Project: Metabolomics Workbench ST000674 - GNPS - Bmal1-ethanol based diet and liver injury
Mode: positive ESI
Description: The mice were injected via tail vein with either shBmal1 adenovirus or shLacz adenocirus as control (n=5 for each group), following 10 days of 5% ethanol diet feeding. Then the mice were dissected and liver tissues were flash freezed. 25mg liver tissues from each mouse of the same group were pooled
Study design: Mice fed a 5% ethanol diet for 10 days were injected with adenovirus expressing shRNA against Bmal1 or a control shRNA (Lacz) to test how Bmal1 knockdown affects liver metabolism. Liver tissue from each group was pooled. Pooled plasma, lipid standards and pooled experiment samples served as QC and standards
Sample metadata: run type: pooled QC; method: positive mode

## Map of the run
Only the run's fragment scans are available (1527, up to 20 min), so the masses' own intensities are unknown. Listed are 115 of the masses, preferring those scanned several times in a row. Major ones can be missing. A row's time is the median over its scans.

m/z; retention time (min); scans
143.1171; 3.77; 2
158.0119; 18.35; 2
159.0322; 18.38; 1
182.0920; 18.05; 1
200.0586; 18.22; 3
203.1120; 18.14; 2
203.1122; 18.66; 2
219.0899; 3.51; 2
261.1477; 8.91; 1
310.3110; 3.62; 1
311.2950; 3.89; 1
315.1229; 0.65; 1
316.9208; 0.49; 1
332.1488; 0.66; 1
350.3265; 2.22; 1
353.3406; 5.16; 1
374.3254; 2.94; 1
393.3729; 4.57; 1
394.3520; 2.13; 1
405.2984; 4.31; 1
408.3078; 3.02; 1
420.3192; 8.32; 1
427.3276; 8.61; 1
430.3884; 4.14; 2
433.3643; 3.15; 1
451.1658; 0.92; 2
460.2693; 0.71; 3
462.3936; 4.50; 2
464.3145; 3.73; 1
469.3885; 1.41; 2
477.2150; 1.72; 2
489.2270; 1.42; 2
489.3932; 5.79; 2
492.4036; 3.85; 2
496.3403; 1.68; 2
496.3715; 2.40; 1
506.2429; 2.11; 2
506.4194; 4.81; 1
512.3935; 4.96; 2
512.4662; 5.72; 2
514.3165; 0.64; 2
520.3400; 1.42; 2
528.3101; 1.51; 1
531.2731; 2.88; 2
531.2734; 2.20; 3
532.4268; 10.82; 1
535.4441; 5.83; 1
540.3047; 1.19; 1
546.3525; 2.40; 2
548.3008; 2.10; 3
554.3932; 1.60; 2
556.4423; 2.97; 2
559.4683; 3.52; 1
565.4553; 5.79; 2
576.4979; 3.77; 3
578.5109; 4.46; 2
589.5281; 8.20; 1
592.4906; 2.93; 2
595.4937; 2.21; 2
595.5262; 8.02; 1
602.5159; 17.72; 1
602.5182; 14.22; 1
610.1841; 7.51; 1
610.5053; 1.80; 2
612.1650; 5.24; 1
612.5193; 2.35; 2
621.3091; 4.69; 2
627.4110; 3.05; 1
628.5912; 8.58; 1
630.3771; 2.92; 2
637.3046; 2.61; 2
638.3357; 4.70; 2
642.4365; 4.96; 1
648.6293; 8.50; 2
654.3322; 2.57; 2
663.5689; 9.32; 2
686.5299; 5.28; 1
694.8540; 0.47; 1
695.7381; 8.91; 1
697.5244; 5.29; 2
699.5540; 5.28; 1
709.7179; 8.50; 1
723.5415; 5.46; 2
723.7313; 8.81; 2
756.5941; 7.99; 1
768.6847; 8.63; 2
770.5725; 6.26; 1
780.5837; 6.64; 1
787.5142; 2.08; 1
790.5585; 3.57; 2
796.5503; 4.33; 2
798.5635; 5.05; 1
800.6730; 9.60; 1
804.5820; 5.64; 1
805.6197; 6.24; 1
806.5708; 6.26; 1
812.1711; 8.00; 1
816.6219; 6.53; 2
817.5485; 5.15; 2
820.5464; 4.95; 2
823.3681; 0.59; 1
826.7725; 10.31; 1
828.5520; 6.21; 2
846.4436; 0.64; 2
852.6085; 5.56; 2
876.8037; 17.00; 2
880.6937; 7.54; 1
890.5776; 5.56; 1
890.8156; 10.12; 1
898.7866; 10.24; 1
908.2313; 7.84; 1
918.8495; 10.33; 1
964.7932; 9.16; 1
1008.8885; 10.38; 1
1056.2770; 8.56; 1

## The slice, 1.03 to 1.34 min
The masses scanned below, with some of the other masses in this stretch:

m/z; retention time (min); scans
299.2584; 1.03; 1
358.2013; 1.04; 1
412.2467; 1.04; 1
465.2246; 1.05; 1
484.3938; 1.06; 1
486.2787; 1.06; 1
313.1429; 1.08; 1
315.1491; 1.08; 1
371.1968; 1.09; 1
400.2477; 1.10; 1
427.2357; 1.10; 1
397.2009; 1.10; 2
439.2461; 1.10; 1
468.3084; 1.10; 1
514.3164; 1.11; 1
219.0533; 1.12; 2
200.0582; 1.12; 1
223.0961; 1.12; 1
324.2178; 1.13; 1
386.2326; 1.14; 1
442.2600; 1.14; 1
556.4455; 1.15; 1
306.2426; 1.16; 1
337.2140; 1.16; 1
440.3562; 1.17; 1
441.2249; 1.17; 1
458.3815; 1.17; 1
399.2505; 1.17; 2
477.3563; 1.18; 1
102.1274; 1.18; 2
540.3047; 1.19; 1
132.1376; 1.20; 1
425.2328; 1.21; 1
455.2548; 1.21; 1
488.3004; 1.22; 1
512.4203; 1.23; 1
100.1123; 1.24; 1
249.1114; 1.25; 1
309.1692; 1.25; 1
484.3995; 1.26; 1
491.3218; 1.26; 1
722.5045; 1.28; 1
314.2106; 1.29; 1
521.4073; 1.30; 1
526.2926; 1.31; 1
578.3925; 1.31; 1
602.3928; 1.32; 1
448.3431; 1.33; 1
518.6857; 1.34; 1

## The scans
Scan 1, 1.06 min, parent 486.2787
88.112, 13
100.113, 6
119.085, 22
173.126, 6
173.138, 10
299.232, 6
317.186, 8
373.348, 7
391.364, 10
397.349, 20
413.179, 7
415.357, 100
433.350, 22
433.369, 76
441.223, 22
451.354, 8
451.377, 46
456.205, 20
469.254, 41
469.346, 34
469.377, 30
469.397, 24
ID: Mass differences fit NH3 to 469.254, C2H7N to 441.223. Fragments with one fitting formula: 119.085 C9H11+, 100.113 C6H14N+, 88.112 C5H14N+.

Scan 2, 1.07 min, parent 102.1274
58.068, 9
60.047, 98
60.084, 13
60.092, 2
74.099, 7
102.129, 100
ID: Ion formula probably C6H16N+.

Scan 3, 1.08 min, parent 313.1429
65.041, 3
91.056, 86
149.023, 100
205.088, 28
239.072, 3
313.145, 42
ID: [M+H]+ of C19H20O4; probably Benzyl butyl phthalate, CCCCOC(=O)c1ccccc1C(=O)OCc1ccccc1 or a near isomer. Estimated probability 0.81. Class: Benzene and substituted derivatives.
Assigned peaks: 313.145: C19H21O4+ precursor | 205.088: C12H13O3+ | 149.023: C8H5O3+
Ranked candidates for C19H20O4 [M+H]+: Benzyl butyl phthalate, CCCCOC(=O)c1ccccc1C(=O)OCc1ccccc1: 45% | not listed: 55%

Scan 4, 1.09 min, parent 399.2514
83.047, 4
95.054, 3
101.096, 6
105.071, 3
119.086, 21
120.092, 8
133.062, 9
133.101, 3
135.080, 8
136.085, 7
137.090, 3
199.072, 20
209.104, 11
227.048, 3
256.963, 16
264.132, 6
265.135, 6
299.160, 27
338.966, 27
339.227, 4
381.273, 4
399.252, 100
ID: The ion is C18H40O7P+. This scan alone may not settle the call.

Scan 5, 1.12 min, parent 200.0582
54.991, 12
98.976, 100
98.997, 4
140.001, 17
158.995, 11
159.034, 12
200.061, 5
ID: Likely calcium adduct ion: CaC7H14NO3+. Estimated probability 0.58.

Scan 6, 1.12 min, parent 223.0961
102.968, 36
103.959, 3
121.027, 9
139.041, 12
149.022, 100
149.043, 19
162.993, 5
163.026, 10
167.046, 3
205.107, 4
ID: Ion formula probably C12H15O4+. Some main peaks are unassigned, so the spectrum may be mixed.

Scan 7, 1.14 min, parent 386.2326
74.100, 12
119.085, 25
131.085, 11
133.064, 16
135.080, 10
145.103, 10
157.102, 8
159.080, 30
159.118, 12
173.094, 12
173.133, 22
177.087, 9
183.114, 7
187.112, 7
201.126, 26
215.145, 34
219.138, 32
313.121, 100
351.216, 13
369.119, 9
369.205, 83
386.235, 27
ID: Fragments with one fitting formula: 173.133 C13H17+, 159.118 C12H15+, 157.102 C12H13+, 131.085 C10H11+.

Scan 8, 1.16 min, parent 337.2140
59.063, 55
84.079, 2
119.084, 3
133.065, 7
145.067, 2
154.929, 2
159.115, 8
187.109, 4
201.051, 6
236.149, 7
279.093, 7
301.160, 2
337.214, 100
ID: Ion formula probably C18H34KO3+. Another ion of the same compound would help confirm this.

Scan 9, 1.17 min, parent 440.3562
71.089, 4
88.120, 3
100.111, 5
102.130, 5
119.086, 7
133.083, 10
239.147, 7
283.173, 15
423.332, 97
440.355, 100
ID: Mass differences fit NH3 to 423.332. Fragments with one fitting formula: 119.086 C9H11+.

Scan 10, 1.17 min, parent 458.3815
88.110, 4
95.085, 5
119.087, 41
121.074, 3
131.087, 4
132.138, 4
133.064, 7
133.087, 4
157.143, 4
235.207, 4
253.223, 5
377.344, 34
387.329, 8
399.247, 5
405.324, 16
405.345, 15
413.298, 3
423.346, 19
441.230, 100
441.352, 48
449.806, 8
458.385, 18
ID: Mass differences fit H2O + NH3 to 423.346. Fragments with one fitting formula: 95.085 C7H11+.

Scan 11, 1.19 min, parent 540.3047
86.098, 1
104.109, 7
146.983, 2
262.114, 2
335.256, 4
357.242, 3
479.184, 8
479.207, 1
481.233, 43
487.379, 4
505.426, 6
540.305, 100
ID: Candidate ion formulas, none certain: C26H48NNaO7P+ 0.10. Mass differences fit C3H9N to 481.233.

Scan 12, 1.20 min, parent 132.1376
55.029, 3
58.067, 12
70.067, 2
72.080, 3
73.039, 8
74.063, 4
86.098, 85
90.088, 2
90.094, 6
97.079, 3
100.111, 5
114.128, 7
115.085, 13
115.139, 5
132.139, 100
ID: Ion formula probably C7H18NO+. The call may need more than this one scan. Some main peaks are unassigned, so the spectrum may be mixed.

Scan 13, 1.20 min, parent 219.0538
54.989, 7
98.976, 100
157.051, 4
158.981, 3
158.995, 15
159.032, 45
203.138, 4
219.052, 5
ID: Reads as metal adduct ion. Estimated probability 0.60.

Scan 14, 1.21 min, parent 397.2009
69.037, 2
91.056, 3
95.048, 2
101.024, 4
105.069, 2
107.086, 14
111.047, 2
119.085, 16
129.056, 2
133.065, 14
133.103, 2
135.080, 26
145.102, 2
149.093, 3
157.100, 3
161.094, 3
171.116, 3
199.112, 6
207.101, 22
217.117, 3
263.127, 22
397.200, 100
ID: Ion formula probably C24H29O5+. Estimated probability 0.58.
Assigned peaks: 397.200: C24H29O5+ precursor | 263.127: C15H19O4+ | 207.101: C12H15O3+ | 199.112: C14H15O+ | 171.116: C13H15+ | 145.102: C11H13+ | 135.080: C9H11O+ | 133.065: C9H9O+ | 119.085: C9H11+ | 107.086: C8H11+ | 101.024: C4H5O3+
Ranked candidates for C24H30O6 [M+H-H2O]+: Dimethyldibenzylidene sorbitol, Cc1ccc(C2OC3COC(c4ccc(C)c(C)c4)OC3C(C(O)CO)O2)cc1C: 10% | Cc1cc(C)cc(C2OC3COC(c4cc(C)cc(C)c4)OC3C(C(O)CO)O2)c1: 3% | not listed: 87%

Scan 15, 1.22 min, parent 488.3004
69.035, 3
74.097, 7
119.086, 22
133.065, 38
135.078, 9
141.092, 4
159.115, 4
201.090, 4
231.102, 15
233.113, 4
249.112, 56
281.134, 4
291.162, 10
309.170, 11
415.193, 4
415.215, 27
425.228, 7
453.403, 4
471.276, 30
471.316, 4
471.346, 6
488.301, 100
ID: Ion formula probably C28H42NO6+. Estimated probability 0.89.
Assigned peaks: 488.301: C28H42NO6+ precursor | 471.276: C28H39O6+ (NH3 lost) | 415.215: C24H31O6+ (C4H11N lost) | 309.170: C17H25O5+ | 249.112: C14H17O4+ | 231.102: C14H15O3+ | 141.092: C8H13O2+ | 133.065: C9H9O+ | 119.086: C9H11+

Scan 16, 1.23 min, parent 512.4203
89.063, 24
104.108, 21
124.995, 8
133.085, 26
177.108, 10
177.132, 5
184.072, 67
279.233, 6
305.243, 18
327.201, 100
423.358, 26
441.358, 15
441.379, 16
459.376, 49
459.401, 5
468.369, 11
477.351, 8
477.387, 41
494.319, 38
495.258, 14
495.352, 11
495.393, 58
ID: Mass differences fit H2O + NH3 to 477.387. Fragments with one fitting formula: 104.108 C5H14NO+. Possible markers: 104.108 (choline).

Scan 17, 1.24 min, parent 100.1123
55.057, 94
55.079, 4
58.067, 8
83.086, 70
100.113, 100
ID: The ion is C6H14N+.

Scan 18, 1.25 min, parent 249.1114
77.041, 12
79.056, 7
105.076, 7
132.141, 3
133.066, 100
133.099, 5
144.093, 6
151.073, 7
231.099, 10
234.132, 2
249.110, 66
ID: Candidate ion formulas, none certain: C14H17O4+ 0.76. Top candidate: [M+H]+ of C14H16O4.

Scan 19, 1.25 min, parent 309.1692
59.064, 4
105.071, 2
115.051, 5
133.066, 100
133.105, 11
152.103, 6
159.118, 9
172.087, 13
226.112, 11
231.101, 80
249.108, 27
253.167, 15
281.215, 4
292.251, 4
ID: Ion formula probably C17H25O5+. This scan alone may not settle the call. Estimated probability 0.73.
Assigned peaks: 231.101: C14H15O3+ | 133.066: C9H9O+

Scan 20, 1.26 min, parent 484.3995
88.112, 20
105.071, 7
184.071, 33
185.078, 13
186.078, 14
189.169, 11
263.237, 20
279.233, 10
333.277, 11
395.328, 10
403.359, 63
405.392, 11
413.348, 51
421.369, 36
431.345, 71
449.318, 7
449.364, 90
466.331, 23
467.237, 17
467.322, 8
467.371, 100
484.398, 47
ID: Mass differences fit H2O + NH3 to 449.364. Fragments with one fitting formula: 105.071 C8H9+, 88.112 C5H14N+.

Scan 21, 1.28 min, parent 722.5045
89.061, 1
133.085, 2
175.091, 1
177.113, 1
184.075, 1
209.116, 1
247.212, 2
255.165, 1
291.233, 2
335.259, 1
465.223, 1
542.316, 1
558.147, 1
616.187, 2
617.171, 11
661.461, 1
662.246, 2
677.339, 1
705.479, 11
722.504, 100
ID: Likely formula C37H68O12 ([M+NH4]+, ion C37H72NO12+).

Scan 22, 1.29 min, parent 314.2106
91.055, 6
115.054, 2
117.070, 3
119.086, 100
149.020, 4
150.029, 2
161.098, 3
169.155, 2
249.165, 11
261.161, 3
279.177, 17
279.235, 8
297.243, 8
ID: Candidate ion formulas, none certain: C20H28NO2+ 0.78. Top candidate: [M+H]+ of C20H27NO2. Assuming C20H28NO2+: peaks explained: 249.165 C19H21+, 119.086 C9H11+, 91.055 C7H7+.

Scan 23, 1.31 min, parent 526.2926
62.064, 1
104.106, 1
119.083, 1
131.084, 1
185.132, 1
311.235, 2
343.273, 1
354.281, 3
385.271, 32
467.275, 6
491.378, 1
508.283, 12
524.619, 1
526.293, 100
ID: The ion is C27H45NO7P+.

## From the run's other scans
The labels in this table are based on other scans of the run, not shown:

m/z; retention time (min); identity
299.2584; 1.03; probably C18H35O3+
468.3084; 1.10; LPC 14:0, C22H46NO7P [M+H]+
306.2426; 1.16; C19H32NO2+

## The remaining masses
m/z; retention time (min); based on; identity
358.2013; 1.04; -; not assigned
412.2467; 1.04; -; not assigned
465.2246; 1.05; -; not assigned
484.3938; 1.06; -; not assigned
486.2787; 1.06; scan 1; not assigned
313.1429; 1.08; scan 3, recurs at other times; likely Benzyl butyl phthalate or an isomer, C19H20O4 [M+H]+, usually a lab contaminant (perhaps background, or a peak's tail)
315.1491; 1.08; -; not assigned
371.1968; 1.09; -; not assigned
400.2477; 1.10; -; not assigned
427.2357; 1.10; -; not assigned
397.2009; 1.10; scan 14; tentatively C24H29O5+
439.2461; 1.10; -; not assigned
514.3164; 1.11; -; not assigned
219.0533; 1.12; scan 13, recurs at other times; probably a metal adduct ion (perhaps background, or a peak's tail)
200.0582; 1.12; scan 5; probably a calcium adduct ion
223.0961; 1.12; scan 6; tentatively C12H15O4+ (the spectrum may be mixed)
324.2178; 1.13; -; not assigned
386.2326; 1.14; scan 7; not assigned
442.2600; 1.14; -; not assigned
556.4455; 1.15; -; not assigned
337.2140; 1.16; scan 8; tentatively C18H34KO3+
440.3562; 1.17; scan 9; not assigned
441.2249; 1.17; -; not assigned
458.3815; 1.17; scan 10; not assigned
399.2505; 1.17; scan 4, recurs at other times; probably C18H40O7P+ (perhaps background, or a peak's tail)
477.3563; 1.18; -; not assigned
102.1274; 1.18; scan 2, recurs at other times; tentatively C6H16N+ (perhaps background, or a peak's tail)
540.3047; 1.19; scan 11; not assigned
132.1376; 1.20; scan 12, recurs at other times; tentatively C7H18NO+ (the spectrum may be mixed) (perhaps background, or a peak's tail)
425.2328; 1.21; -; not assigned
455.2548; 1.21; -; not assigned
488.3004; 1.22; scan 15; tentatively C28H42NO6+
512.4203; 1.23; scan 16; not assigned
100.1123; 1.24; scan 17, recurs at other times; probably C6H14N+ (perhaps background, or a peak's tail)
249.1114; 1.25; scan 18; not assigned
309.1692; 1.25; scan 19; tentatively C17H25O5+
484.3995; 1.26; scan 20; not assigned
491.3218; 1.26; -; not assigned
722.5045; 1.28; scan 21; probably C37H68O12 [M+NH4]+
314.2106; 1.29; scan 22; not assigned
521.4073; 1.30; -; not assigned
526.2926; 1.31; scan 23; probably C27H45NO7P+
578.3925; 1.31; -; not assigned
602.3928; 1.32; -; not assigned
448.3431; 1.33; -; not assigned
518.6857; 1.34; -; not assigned